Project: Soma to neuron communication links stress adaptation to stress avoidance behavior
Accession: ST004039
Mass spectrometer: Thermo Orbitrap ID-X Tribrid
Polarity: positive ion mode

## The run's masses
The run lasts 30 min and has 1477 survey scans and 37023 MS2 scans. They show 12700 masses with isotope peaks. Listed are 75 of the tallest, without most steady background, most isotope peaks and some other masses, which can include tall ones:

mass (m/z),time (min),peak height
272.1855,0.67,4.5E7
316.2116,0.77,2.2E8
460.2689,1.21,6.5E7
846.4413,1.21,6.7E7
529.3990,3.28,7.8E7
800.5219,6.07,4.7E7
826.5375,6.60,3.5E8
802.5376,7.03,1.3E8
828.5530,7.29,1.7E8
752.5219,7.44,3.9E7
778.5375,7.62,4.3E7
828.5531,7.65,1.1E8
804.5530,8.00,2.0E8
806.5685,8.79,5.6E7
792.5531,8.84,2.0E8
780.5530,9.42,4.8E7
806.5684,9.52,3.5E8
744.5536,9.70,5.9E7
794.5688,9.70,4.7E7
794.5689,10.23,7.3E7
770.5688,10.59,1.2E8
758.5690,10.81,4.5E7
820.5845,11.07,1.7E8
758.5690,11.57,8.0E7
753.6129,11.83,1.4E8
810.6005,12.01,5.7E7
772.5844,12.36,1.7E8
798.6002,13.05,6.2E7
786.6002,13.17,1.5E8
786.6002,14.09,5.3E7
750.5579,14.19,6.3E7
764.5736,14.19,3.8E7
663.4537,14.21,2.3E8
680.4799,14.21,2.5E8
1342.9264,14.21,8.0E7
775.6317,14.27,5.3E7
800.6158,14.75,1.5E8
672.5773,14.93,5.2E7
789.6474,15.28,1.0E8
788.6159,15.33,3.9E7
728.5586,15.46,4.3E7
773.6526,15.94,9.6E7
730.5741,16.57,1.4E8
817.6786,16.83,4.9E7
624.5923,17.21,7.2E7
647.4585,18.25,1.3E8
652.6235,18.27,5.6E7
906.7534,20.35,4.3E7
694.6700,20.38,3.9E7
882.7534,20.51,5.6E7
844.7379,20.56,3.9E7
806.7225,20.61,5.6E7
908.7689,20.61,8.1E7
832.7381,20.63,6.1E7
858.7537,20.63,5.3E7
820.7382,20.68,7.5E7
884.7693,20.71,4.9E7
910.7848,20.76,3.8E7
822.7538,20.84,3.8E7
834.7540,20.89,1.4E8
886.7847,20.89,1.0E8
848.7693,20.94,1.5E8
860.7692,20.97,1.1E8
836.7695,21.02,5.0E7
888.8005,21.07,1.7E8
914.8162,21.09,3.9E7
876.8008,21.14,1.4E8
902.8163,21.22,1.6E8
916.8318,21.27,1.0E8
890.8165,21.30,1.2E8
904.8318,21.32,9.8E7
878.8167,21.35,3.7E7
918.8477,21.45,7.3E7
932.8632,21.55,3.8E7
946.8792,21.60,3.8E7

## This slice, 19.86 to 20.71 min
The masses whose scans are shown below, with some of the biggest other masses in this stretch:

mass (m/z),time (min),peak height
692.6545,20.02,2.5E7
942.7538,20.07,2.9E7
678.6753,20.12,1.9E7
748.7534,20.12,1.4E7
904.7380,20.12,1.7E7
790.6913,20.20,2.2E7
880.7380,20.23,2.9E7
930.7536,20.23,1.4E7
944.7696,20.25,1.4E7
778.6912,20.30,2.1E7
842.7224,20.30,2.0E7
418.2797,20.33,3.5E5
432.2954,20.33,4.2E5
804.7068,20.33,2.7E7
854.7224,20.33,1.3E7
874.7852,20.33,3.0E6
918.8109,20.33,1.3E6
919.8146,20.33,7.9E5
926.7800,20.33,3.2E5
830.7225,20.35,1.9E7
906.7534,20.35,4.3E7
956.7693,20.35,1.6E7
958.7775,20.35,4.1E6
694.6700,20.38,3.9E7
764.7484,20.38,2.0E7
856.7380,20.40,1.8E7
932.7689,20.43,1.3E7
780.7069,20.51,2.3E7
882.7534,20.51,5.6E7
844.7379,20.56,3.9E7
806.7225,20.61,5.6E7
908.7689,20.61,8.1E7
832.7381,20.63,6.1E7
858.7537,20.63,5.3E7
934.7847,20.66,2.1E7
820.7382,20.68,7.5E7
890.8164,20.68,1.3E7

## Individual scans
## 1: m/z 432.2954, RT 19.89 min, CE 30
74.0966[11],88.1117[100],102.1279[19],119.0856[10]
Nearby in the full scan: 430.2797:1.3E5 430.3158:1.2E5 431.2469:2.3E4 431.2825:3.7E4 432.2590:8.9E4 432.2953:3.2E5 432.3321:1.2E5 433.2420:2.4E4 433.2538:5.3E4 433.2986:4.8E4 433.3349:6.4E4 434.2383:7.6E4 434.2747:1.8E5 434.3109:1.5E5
Ion formula probably C22H42NO7+. (p = 0.72).
Assigned peaks: 74.0966 C4H12N+; 88.1117 C5H14N+; 102.1279 C6H16N+; 119.0856 C9H11+
Structure candidates for C22H38O7 [M+NH4]+, most likely first: Ascorbyl palmitate, CCCCCCCCCCCCCCCC(=O)OCC(O)C1OC(=O)C(O)=C1O (14%); none of these (86%)

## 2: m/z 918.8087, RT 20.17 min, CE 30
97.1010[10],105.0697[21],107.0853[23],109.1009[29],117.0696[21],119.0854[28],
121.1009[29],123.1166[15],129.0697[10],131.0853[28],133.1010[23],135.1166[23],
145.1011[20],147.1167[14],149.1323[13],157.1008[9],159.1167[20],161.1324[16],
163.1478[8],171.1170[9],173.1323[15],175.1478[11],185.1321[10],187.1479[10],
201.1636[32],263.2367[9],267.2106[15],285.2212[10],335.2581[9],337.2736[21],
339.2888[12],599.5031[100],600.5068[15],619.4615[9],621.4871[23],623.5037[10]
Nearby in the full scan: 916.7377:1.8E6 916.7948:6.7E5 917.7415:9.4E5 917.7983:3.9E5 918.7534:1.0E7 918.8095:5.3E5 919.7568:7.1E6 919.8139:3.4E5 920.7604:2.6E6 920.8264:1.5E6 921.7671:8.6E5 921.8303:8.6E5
Low-mass fragments fit 173.1323 C13H17+, 171.1170 C13H15+, 163.1478 C12H19+, 161.1324 C12H17+, 159.1167 C12H15+, 157.1008 C12H13+, 149.1323 C11H17+, 147.1167 C11H15+, 145.1011 C11H13+, 135.1166 C10H15+, 133.1010 C10H13+, 131.0853 C10H11+, 129.0697 C10H9+, 123.1166 C9H15+, 121.1009 C9H13+, 119.0854 C9H11+, 117.0696 C9H9+, 109.1009 C8H13+, 107.0853 C8H11+, 105.0697 C8H9+, 97.1010 C7H13+. The spectrum may be mixed.

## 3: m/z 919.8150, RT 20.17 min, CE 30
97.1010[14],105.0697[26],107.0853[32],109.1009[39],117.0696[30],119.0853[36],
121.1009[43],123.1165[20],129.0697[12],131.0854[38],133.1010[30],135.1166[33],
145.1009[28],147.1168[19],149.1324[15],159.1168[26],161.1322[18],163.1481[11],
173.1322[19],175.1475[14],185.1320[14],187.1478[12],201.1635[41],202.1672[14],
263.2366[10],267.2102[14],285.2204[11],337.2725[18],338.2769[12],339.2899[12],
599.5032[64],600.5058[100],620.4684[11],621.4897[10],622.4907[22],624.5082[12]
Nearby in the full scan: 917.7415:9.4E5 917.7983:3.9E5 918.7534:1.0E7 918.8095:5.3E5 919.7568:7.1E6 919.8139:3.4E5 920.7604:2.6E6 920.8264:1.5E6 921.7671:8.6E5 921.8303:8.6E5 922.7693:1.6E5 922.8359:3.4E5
Low-mass fragments fit 173.1322 C13H17+, 163.1481 C12H19+, 161.1322 C12H17+, 159.1168 C12H15+, 149.1324 C11H17+, 147.1168 C11H15+, 145.1009 C11H13+, 135.1166 C10H15+, 133.1010 C10H13+, 131.0854 C10H11+, 129.0697 C10H9+, 123.1165 C9H15+, 121.1009 C9H13+, 119.0853 C9H11+, 117.0696 C9H9+, 109.1009 C8H13+, 107.0853 C8H11+, 105.0697 C8H9+, 97.1010 C7H13+. The spectrum may be mixed.

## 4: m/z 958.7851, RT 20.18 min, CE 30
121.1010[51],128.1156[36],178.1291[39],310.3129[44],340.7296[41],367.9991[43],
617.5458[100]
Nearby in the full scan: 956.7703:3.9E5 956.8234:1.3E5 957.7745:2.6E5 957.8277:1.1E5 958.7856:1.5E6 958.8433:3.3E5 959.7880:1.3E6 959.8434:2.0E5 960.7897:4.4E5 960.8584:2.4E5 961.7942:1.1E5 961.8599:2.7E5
Ion formula probably C62H104NO6+.

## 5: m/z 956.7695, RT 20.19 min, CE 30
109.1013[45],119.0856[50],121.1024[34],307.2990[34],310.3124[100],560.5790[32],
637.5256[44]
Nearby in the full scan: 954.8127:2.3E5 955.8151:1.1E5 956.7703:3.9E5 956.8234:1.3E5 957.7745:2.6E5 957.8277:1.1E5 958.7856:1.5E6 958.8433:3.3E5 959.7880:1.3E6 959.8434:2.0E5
Ion formula C62H102NO6+; adduct and structure open. (p = 0.98). Likely class: Glycerolipids. This scan alone may not settle the call.
Assigned peaks: 109.1013 C8H13+; 119.0856 C9H11+; 307.2990 C21H39O+; 637.5256 C38H71NO6+•

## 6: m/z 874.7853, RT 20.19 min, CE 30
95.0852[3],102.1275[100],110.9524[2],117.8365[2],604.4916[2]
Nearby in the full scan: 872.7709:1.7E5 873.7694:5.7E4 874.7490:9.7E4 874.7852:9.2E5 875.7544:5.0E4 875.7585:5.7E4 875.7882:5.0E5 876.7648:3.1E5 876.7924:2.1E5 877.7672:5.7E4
Ion formula C55H104NO6+; adduct and structure open. (p = 0.91).
Assigned peaks: 102.1275 C6H16N+

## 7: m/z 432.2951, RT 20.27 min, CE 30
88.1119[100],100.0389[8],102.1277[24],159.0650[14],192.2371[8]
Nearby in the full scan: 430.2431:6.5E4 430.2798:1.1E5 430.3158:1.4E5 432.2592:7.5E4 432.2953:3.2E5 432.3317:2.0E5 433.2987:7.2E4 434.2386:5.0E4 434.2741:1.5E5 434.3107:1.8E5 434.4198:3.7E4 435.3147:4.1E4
Ion formula probably C22H42NO7+. (p = 0.72).
Assigned peaks: 88.1119 C5H14N+; 100.0389 C4H6NO2+; 102.1277 C6H16N+; 159.0650 C7H11O4+

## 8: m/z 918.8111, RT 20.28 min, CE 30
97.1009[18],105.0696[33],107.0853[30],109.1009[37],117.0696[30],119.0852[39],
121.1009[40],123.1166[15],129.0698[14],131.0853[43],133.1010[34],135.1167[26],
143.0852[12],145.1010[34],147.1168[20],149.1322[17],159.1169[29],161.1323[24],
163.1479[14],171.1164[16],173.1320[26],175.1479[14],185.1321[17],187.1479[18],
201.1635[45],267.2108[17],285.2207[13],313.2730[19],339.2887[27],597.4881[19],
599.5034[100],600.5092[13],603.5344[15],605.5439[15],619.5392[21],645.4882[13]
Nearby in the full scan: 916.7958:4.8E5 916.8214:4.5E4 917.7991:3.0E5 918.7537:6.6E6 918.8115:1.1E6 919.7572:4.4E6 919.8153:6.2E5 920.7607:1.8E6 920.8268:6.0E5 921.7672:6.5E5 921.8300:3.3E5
Ion formula C57H108NO7+; adduct and structure open. (p = 0.96) Likely class: Glycerolipids. This scan alone may not settle the call. The spectrum may be mixed.
Assigned peaks: 97.1009 C7H13+; 105.0696 C8H9+; 107.0853 C8H11+; 109.1009 C8H13+; 117.0696 C9H9+; 119.0852 C9H11+; 121.1009 C9H13+; 123.1166 C9H15+; 129.0698 C10H9+; 131.0853 C10H11+; 133.1010 C10H13+; 135.1167 C10H15+; 143.0852 C11H11+; 145.1010 C11H13+; 147.1168 C11H15+; 149.1322 C11H17+; 159.1169 C12H15+; 161.1323 C12H17+; 163.1479 C12H19+; 171.1164 C13H15+; 173.1320 C13H17+; 175.1479 C13H19+; 185.1321 C14H17+; 187.1479 C14H19+; 201.1635 C15H21+; 267.2108 C20H27+; 285.2207 C20H29O+; 313.2730 C19H37O3+; 339.2887 C21H39O3+; 603.5344 C39H71O4+

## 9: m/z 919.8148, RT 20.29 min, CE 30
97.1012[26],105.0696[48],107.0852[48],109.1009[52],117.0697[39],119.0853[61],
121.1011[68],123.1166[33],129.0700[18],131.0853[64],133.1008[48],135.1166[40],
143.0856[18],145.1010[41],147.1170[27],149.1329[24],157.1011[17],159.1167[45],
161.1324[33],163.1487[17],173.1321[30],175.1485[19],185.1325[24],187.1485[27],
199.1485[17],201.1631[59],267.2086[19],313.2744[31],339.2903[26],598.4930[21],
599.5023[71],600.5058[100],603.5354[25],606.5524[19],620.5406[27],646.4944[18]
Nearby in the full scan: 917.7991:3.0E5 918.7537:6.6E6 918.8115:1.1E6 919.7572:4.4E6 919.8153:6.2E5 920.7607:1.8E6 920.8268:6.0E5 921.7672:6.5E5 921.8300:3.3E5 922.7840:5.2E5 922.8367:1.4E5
Ion formula C57H108NO7+; adduct and structure open. (p = 0.96) Likely class: Glycerolipids. What was isolated is the M+1 isotope of that ion. The spectrum may be mixed.

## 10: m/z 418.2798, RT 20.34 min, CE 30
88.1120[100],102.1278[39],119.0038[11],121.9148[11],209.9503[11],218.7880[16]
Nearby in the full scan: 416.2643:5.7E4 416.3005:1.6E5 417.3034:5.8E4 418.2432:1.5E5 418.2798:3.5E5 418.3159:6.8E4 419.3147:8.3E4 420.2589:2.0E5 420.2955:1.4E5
Ion formula probably C21H40NO7+. This scan alone may not settle the call. (p = 0.76).
Assigned peaks: 88.1120 C5H14N+; 102.1278 C6H16N+

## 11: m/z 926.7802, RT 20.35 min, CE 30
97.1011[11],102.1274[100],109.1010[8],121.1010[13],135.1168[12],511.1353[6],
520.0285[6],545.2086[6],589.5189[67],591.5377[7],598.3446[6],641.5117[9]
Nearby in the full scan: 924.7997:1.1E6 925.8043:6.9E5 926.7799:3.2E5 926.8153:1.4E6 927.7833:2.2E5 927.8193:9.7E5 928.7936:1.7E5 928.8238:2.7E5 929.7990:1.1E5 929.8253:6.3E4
Ion formula C56H105NNaO7+; adduct and structure open. This ion alone may not settle the call. (p = 0.91).
Assigned peaks: 97.1011 C7H13+; 102.1274 C6H16N+; 109.1010 C8H13+; 121.1010 C9H13+; 135.1168 C10H15+; 589.5189 C38H69O4+; 641.5117 C39H70NaO5+

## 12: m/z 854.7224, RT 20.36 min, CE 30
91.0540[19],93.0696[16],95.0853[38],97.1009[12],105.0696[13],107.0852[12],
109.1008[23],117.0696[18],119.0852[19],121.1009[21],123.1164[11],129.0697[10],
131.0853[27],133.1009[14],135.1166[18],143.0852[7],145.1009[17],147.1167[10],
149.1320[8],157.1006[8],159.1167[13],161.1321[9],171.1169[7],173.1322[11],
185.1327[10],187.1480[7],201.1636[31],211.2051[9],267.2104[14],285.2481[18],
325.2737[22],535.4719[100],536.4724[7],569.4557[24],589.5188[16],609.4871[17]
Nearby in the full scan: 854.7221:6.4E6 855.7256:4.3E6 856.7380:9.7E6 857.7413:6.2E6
Lipid: TG 51:6 (C54H92O6, [M+NH4]+).
Assigned peaks: 91.0540 C7H7+; 93.0696 C7H9+; 95.0853 C7H11+; 97.1009 C7H13+; 105.0696 C8H9+; 107.0852 C8H11+; 109.1008 C8H13+; 117.0696 C9H9+; 119.0852 C9H11+; 121.1009 C9H13+; 123.1164 C9H15+; 129.0697 C10H9+; 131.0853 C10H11+; 133.1009 C10H13+; 135.1166 C10H15+; 143.0852 C11H11+; 145.1009 C11H13+; 147.1167 C11H15+; 149.1320 C11H17+; 157.1006 C12H13+; 159.1167 C12H15+; 161.1321 C12H17+; 171.1169 C13H15+; 173.1322 C13H17+; 185.1327 C14H17+; 187.1480 C14H19+; 201.1636 C15H21+; 211.2051 C14H27O+; 267.2104 C20H27+; 325.2737 C20H37O3+; 535.4719 C34H63O4+; 569.4557 C37H61O4+; 589.5188 C38H69O4+; 609.4871 C40H65O4+

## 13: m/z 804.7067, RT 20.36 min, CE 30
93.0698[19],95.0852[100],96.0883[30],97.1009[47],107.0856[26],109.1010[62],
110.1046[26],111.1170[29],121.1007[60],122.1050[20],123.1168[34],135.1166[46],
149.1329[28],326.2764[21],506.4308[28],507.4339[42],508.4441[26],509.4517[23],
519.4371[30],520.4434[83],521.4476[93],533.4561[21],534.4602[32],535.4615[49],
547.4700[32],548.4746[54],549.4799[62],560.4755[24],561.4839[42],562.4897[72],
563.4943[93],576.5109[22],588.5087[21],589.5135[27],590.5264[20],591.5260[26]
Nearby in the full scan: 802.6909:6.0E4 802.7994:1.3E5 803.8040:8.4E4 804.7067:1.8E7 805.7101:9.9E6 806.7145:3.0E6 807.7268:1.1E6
Lipid: TG 47:3 (C50H90O6, [M+NH4]+).
Assigned peaks: 93.0698 C7H9+; 95.0852 C7H11+; 97.1009 C7H13+; 107.0856 C8H11+; 109.1010 C8H13+; 111.1170 C8H15+; 121.1007 C9H13+; 123.1168 C9H15+; 135.1166 C10H15+; 149.1329 C11H17+; 506.4308 C32H58O4+•; 533.4561 C34H61O4+; 547.4700 C35H63O4+; 576.5109 C37H68O4+•; 588.5087 C38H68O4+•; 590.5264 C38H70O4+•

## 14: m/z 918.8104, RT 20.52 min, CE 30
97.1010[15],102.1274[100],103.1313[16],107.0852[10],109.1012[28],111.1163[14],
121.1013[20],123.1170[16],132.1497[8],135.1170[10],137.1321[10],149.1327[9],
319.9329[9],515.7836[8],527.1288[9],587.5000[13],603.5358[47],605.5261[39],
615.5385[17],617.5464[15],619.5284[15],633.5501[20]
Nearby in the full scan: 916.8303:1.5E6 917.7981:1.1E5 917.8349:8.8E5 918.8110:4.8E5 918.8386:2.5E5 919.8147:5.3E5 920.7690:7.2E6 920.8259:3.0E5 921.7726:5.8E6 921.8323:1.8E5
Ion formula C57H108NO7+; adduct and structure open. (p = 0.97). Likely class: Glycerolipids.
Assigned peaks: 97.1010 C7H13+; 107.0852 C8H11+; 109.1012 C8H13+; 111.1163 C8H15+; 121.1013 C9H13+; 123.1170 C9H15+; 135.1170 C10H15+; 137.1321 C10H17+; 149.1327 C11H17+; 619.5284 C39H71O5+

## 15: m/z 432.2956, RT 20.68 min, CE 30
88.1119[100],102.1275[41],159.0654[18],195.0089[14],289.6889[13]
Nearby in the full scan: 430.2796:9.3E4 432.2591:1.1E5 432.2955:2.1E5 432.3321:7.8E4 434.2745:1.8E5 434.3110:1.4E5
Ion formula probably C22H42NO7+. This scan alone may not settle the call. (p = 0.71).
Assigned peaks: 88.1119 C5H14N+; 102.1275 C6H16N+; 159.0654 C7H11O4+

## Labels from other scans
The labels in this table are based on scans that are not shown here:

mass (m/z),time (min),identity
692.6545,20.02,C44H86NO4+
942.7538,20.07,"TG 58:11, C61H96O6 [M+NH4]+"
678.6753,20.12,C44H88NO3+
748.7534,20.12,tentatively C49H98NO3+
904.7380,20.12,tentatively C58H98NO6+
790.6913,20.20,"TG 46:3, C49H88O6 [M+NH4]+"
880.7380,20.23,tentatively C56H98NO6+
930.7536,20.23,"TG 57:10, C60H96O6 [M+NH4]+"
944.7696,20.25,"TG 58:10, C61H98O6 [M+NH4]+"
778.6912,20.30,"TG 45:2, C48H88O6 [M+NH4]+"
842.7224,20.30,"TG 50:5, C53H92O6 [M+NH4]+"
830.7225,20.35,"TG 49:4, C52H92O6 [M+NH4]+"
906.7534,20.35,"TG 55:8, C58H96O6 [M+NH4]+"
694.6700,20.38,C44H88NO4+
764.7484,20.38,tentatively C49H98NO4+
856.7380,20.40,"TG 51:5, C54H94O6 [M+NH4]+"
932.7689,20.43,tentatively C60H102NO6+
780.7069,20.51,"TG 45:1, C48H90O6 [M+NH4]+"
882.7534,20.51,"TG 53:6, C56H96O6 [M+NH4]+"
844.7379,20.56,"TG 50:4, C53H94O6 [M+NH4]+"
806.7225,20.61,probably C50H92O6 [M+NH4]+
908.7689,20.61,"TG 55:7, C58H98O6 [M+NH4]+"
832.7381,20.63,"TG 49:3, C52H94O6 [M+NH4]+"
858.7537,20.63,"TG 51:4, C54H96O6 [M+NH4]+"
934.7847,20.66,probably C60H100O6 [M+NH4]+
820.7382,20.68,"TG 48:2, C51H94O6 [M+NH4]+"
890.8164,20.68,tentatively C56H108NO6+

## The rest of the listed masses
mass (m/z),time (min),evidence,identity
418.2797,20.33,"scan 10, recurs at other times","tentatively C21H40NO7+ (perhaps background, or a peak's tail)"
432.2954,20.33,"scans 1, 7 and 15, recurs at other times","tentatively C22H42NO7+ (perhaps background, or a peak's tail)"
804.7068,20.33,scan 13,"TG 47:3, C50H90O6 [M+NH4]+"
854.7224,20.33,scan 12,"TG 51:6, C54H92O6 [M+NH4]+"
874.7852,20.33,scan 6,C55H104NO6+
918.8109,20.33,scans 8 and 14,probably C57H108NO7+ (the spectrum may be mixed)
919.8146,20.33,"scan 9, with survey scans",probably an isotope peak of 918.8109
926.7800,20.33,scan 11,probably C56H105NNaO7+
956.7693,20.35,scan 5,probably C62H102NO6+
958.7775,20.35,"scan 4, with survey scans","probably an isotope peak of 956.7693, and not the ion that its scan alone suggests"